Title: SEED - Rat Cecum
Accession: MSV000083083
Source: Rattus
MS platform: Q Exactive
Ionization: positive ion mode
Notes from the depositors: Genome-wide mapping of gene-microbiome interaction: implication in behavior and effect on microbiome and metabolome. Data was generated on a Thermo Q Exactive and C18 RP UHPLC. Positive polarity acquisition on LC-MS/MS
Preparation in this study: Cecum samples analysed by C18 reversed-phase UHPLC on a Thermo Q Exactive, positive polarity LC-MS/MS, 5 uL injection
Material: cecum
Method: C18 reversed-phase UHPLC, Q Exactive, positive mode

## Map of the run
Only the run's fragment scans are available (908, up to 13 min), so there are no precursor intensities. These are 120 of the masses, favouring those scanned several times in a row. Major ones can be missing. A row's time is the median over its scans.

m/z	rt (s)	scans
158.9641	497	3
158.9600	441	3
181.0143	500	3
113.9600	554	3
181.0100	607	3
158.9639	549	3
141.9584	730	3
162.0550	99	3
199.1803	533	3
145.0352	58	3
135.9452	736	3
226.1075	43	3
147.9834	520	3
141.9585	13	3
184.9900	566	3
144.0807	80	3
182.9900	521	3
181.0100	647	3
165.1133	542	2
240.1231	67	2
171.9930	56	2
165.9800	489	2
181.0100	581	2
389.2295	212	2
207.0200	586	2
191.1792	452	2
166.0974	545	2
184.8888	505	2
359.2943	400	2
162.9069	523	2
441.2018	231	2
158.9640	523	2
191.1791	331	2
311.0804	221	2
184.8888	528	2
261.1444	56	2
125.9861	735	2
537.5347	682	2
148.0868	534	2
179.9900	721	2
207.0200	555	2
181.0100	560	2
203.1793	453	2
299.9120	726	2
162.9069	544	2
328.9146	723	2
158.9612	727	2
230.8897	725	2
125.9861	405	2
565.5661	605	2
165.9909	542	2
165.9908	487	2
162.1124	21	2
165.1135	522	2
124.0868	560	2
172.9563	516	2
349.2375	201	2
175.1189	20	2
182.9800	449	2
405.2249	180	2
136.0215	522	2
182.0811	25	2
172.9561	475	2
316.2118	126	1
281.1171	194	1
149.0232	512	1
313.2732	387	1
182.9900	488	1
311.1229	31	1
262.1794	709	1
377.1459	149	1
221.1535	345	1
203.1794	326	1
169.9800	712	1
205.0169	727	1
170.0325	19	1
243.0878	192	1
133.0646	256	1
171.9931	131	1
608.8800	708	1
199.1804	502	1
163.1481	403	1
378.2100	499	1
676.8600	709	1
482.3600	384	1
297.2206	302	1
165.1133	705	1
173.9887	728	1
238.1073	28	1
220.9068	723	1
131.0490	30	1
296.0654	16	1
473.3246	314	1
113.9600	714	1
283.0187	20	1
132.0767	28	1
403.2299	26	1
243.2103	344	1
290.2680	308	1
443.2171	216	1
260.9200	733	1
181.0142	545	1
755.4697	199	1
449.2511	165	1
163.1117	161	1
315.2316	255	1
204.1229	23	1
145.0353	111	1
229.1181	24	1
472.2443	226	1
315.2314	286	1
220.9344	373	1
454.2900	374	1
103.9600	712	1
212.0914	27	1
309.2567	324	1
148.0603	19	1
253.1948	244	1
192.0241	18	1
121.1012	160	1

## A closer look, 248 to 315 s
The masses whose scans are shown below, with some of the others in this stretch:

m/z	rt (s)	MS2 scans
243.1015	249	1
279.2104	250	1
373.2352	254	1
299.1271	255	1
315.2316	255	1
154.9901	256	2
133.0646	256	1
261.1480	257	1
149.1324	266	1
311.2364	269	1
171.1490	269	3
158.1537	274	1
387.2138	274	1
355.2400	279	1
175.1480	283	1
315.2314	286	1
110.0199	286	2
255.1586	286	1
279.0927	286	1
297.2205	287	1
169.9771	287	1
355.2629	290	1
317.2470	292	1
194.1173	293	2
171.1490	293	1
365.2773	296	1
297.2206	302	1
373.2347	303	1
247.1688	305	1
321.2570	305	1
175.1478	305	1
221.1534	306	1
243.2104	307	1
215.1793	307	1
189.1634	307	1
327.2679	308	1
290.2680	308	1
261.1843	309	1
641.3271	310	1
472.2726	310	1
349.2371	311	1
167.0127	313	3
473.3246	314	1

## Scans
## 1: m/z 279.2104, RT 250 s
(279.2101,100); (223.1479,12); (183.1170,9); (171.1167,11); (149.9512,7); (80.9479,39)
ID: Tentative composition C21H27+. A better scan would help confirm this.

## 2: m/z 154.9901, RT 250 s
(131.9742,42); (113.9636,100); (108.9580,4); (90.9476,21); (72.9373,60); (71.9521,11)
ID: Likely inorganic or metal-containing ion.

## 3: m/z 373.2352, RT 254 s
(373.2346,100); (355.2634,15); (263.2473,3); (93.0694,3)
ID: Tentative composition C21H34NaO4+. A better scan would help confirm this.

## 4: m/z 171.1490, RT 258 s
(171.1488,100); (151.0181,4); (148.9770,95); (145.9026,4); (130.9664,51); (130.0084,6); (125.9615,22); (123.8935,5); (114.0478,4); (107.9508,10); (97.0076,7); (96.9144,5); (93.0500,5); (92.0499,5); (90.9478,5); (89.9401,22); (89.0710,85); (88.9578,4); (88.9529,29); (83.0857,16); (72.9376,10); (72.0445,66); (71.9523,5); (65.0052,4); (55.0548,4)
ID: Tentative composition C9H19N2O+.

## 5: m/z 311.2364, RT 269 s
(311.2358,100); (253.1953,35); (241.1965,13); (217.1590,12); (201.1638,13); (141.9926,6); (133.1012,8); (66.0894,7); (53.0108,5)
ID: Tentative composition C22H31O+.
Peaks:
311.2358 = precursor
253.1953 = C19H25+ loss of C3H6O
217.1590 = C15H21O+ loss of C7H10
201.1638 = C15H21+
133.1012 = C10H13+
Ranked candidates:
CC12CCC(=O)C=C1CCC1C2CCC2(C)C(OC3CC3)CCC12 as [M+H-H2O]+, p=7%
CC(=O)CC1CCC2C3CC=C4C=CCCC4(C)C3=CCC12C as [M+H]+, p=3%
CC#CCC1=CCC2C3CCC4=C(CCC(O)C4)C3CCC12C as [M+H]+, p=3%
other, p=87%

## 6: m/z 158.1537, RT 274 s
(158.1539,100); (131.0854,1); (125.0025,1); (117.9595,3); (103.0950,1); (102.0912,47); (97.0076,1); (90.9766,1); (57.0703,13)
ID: C9H20NO+; most likely C9H19NO as [M+H]+. No structure assigned. A better scan would help confirm this.
Peaks:
158.1539 = precursor
102.0912 = C5H12NO+ loss of C4H8
57.0703 = C4H9+

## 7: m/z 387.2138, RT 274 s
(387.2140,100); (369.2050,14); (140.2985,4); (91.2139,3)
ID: Tentative composition C21H32NaO5+. A better scan would help confirm this.

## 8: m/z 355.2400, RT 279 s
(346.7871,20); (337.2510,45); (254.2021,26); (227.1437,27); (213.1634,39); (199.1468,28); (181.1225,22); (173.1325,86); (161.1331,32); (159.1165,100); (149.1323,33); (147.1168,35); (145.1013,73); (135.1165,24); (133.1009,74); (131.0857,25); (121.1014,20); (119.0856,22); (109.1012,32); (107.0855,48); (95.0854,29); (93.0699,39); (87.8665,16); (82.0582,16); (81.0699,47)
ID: Low-mass fragments fit 173.1325 C13H17+, 159.1165 C12H15+, 149.1323 C11H17+, 147.1168 C11H15+, 145.1013 C11H13+, 135.1165 C10H15+, 133.1009 C10H13+, 131.0857 C10H11+, 121.1014 C9H13+, 119.0856 C9H11+, 109.1012 C8H13+, 107.0855 C8H11+, 95.0854 C7H11+, 93.0699 C7H9+, 81.0699 C6H9+. No formula scored well. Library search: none.

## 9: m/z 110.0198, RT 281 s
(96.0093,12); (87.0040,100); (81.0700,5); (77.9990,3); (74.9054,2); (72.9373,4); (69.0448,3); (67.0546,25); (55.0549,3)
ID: No formula scored well. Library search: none.

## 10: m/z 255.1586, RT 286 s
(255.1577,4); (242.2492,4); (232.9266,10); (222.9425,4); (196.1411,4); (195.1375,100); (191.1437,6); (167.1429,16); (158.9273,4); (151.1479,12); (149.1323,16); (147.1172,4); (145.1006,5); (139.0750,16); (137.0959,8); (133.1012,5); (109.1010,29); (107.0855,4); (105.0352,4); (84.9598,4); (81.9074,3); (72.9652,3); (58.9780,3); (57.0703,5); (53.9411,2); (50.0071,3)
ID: C14H23O4+; most likely C14H22O4 as [M+H]+. No structure assigned.
Peaks:
255.1577 = precursor
195.1375 = C12H19O2+ loss of C2H4O2
191.1437 = C13H19O+ loss of CH2O2 + H2O
167.1429 = C11H19O+ loss of C3H4O3
151.1479 = C11H19+
149.1323 = C11H17+
145.1006 = C11H13+
139.0750 = C8H11O2+
137.0959 = C9H13O+
133.1012 = C10H13+
109.1010 = C8H13+
57.0703 = C4H9+

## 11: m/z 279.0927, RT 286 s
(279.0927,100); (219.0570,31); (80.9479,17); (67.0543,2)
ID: Tentative composition C18H16OP+. A better scan would help confirm this.

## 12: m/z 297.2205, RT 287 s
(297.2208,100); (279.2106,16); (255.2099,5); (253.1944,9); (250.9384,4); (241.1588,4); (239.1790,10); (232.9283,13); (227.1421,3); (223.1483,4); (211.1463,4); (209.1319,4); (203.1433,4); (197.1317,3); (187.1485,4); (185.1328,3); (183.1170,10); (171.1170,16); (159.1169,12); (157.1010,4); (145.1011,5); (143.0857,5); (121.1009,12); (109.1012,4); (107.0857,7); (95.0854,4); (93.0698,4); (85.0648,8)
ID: Tentative composition C21H29O+.
Peaks:
297.2208 = precursor
279.2106 = C21H27+ loss of H2O
255.2099 = C19H27+ loss of C2H2O
253.1944 = C19H25+ loss of C2H4O
241.1588 = C17H21O+ loss of C4H8
239.1790 = C18H23+ loss of C3H6O
227.1421 = C16H19O+ loss of C5H10
223.1483 = C17H19+ loss of C4H10O
209.1319 = C16H17+ loss of C5H12O
203.1433 = C14H19O+ loss of C7H10
197.1317 = C15H17+
187.1485 = C14H19+
185.1328 = C14H17+
183.1170 = C14H15+
171.1170 = C13H15+
159.1169 = C12H15+
157.1010 = C12H13+
145.1011 = C11H13+
143.0857 = C11H11+
121.1009 = C9H13+
109.1012 = C8H13+
107.0857 = C8H11+
95.0854 = C7H11+
93.0698 = C7H9+
85.0648 = C5H9O+

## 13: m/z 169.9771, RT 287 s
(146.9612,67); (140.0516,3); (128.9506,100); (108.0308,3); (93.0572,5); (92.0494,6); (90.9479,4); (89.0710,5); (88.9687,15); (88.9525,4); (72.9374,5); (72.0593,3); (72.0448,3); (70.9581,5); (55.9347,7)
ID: Likely inorganic or metal-containing ion.

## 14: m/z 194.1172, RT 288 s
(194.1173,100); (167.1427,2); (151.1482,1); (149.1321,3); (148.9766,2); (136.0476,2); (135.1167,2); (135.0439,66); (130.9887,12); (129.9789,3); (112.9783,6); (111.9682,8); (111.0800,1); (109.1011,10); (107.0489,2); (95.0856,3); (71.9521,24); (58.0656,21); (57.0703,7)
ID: C11H16NO2+; most likely C11H16NO2 as [M]+. No structure assigned.
Peaks:
194.1173 = precursor
135.0439 = C8H7O2+ loss of C3H9N
109.1011 = C8H13+ loss of C3H3NO2
58.0656 = C3H8N+
57.0703 = C4H9+
Ranked candidates for C11H16NO2 [M]+:
(4-carboxyphenyl)methyl-trimethylazanium, C[N+](C)(C)Cc1ccc(C(=O)O)cc1, p=48%
(3-carboxyphenyl)methyl-trimethylazanium, C[N+](C)(C)Cc1cccc(C(=O)O)c1, p=3%
other, p=49%

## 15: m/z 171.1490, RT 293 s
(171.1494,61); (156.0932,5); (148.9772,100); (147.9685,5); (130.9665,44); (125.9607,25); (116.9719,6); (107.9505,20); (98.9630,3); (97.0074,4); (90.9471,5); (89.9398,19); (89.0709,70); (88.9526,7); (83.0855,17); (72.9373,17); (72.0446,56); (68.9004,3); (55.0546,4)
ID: Tentative composition C9H19N2O+.

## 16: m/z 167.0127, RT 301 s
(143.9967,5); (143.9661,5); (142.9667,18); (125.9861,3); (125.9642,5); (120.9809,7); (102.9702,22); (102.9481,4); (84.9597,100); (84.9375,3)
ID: Likely inorganic or metal-containing ion.

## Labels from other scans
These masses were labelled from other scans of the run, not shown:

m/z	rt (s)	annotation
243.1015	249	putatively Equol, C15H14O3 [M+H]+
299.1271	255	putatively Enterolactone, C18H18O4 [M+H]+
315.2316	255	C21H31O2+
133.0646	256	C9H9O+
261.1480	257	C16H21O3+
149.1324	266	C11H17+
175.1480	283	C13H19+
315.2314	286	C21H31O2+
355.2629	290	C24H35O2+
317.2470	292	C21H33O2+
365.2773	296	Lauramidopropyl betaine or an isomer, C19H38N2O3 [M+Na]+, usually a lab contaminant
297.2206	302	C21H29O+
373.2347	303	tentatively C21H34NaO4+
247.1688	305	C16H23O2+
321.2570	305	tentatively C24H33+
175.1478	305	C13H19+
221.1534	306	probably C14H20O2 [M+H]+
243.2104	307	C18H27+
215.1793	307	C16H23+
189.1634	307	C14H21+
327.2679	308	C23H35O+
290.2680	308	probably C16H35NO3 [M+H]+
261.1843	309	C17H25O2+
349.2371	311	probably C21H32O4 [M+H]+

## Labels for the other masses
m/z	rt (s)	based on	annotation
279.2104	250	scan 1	tentatively C21H27+
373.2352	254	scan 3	tentatively C21H34NaO4+
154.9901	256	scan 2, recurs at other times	probably an inorganic or metal-containing ion (perhaps background, or a peak's tail)
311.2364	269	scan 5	tentatively C22H31O+
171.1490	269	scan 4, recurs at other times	tentatively C9H19N2O+ (perhaps background, or a peak's tail)
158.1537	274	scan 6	probably C9H19NO [M+H]+
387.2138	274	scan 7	tentatively C21H32NaO5+
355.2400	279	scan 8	unknown
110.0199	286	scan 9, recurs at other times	unknown (perhaps background, or a peak's tail)
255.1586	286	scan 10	probably C14H22O4 [M+H]+
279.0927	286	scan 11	tentatively C18H16OP+
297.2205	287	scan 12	tentatively C21H29O+
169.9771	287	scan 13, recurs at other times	probably an inorganic or metal-containing ion (perhaps background, or a peak's tail)
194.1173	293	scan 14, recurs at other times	probably C11H16NO2 [M]+ (perhaps background, or a peak's tail)
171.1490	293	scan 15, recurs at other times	tentatively C9H19N2O+ (perhaps background, or a peak's tail)
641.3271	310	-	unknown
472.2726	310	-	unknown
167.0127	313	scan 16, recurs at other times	probably an inorganic or metal-containing ion (perhaps background, or a peak's tail)
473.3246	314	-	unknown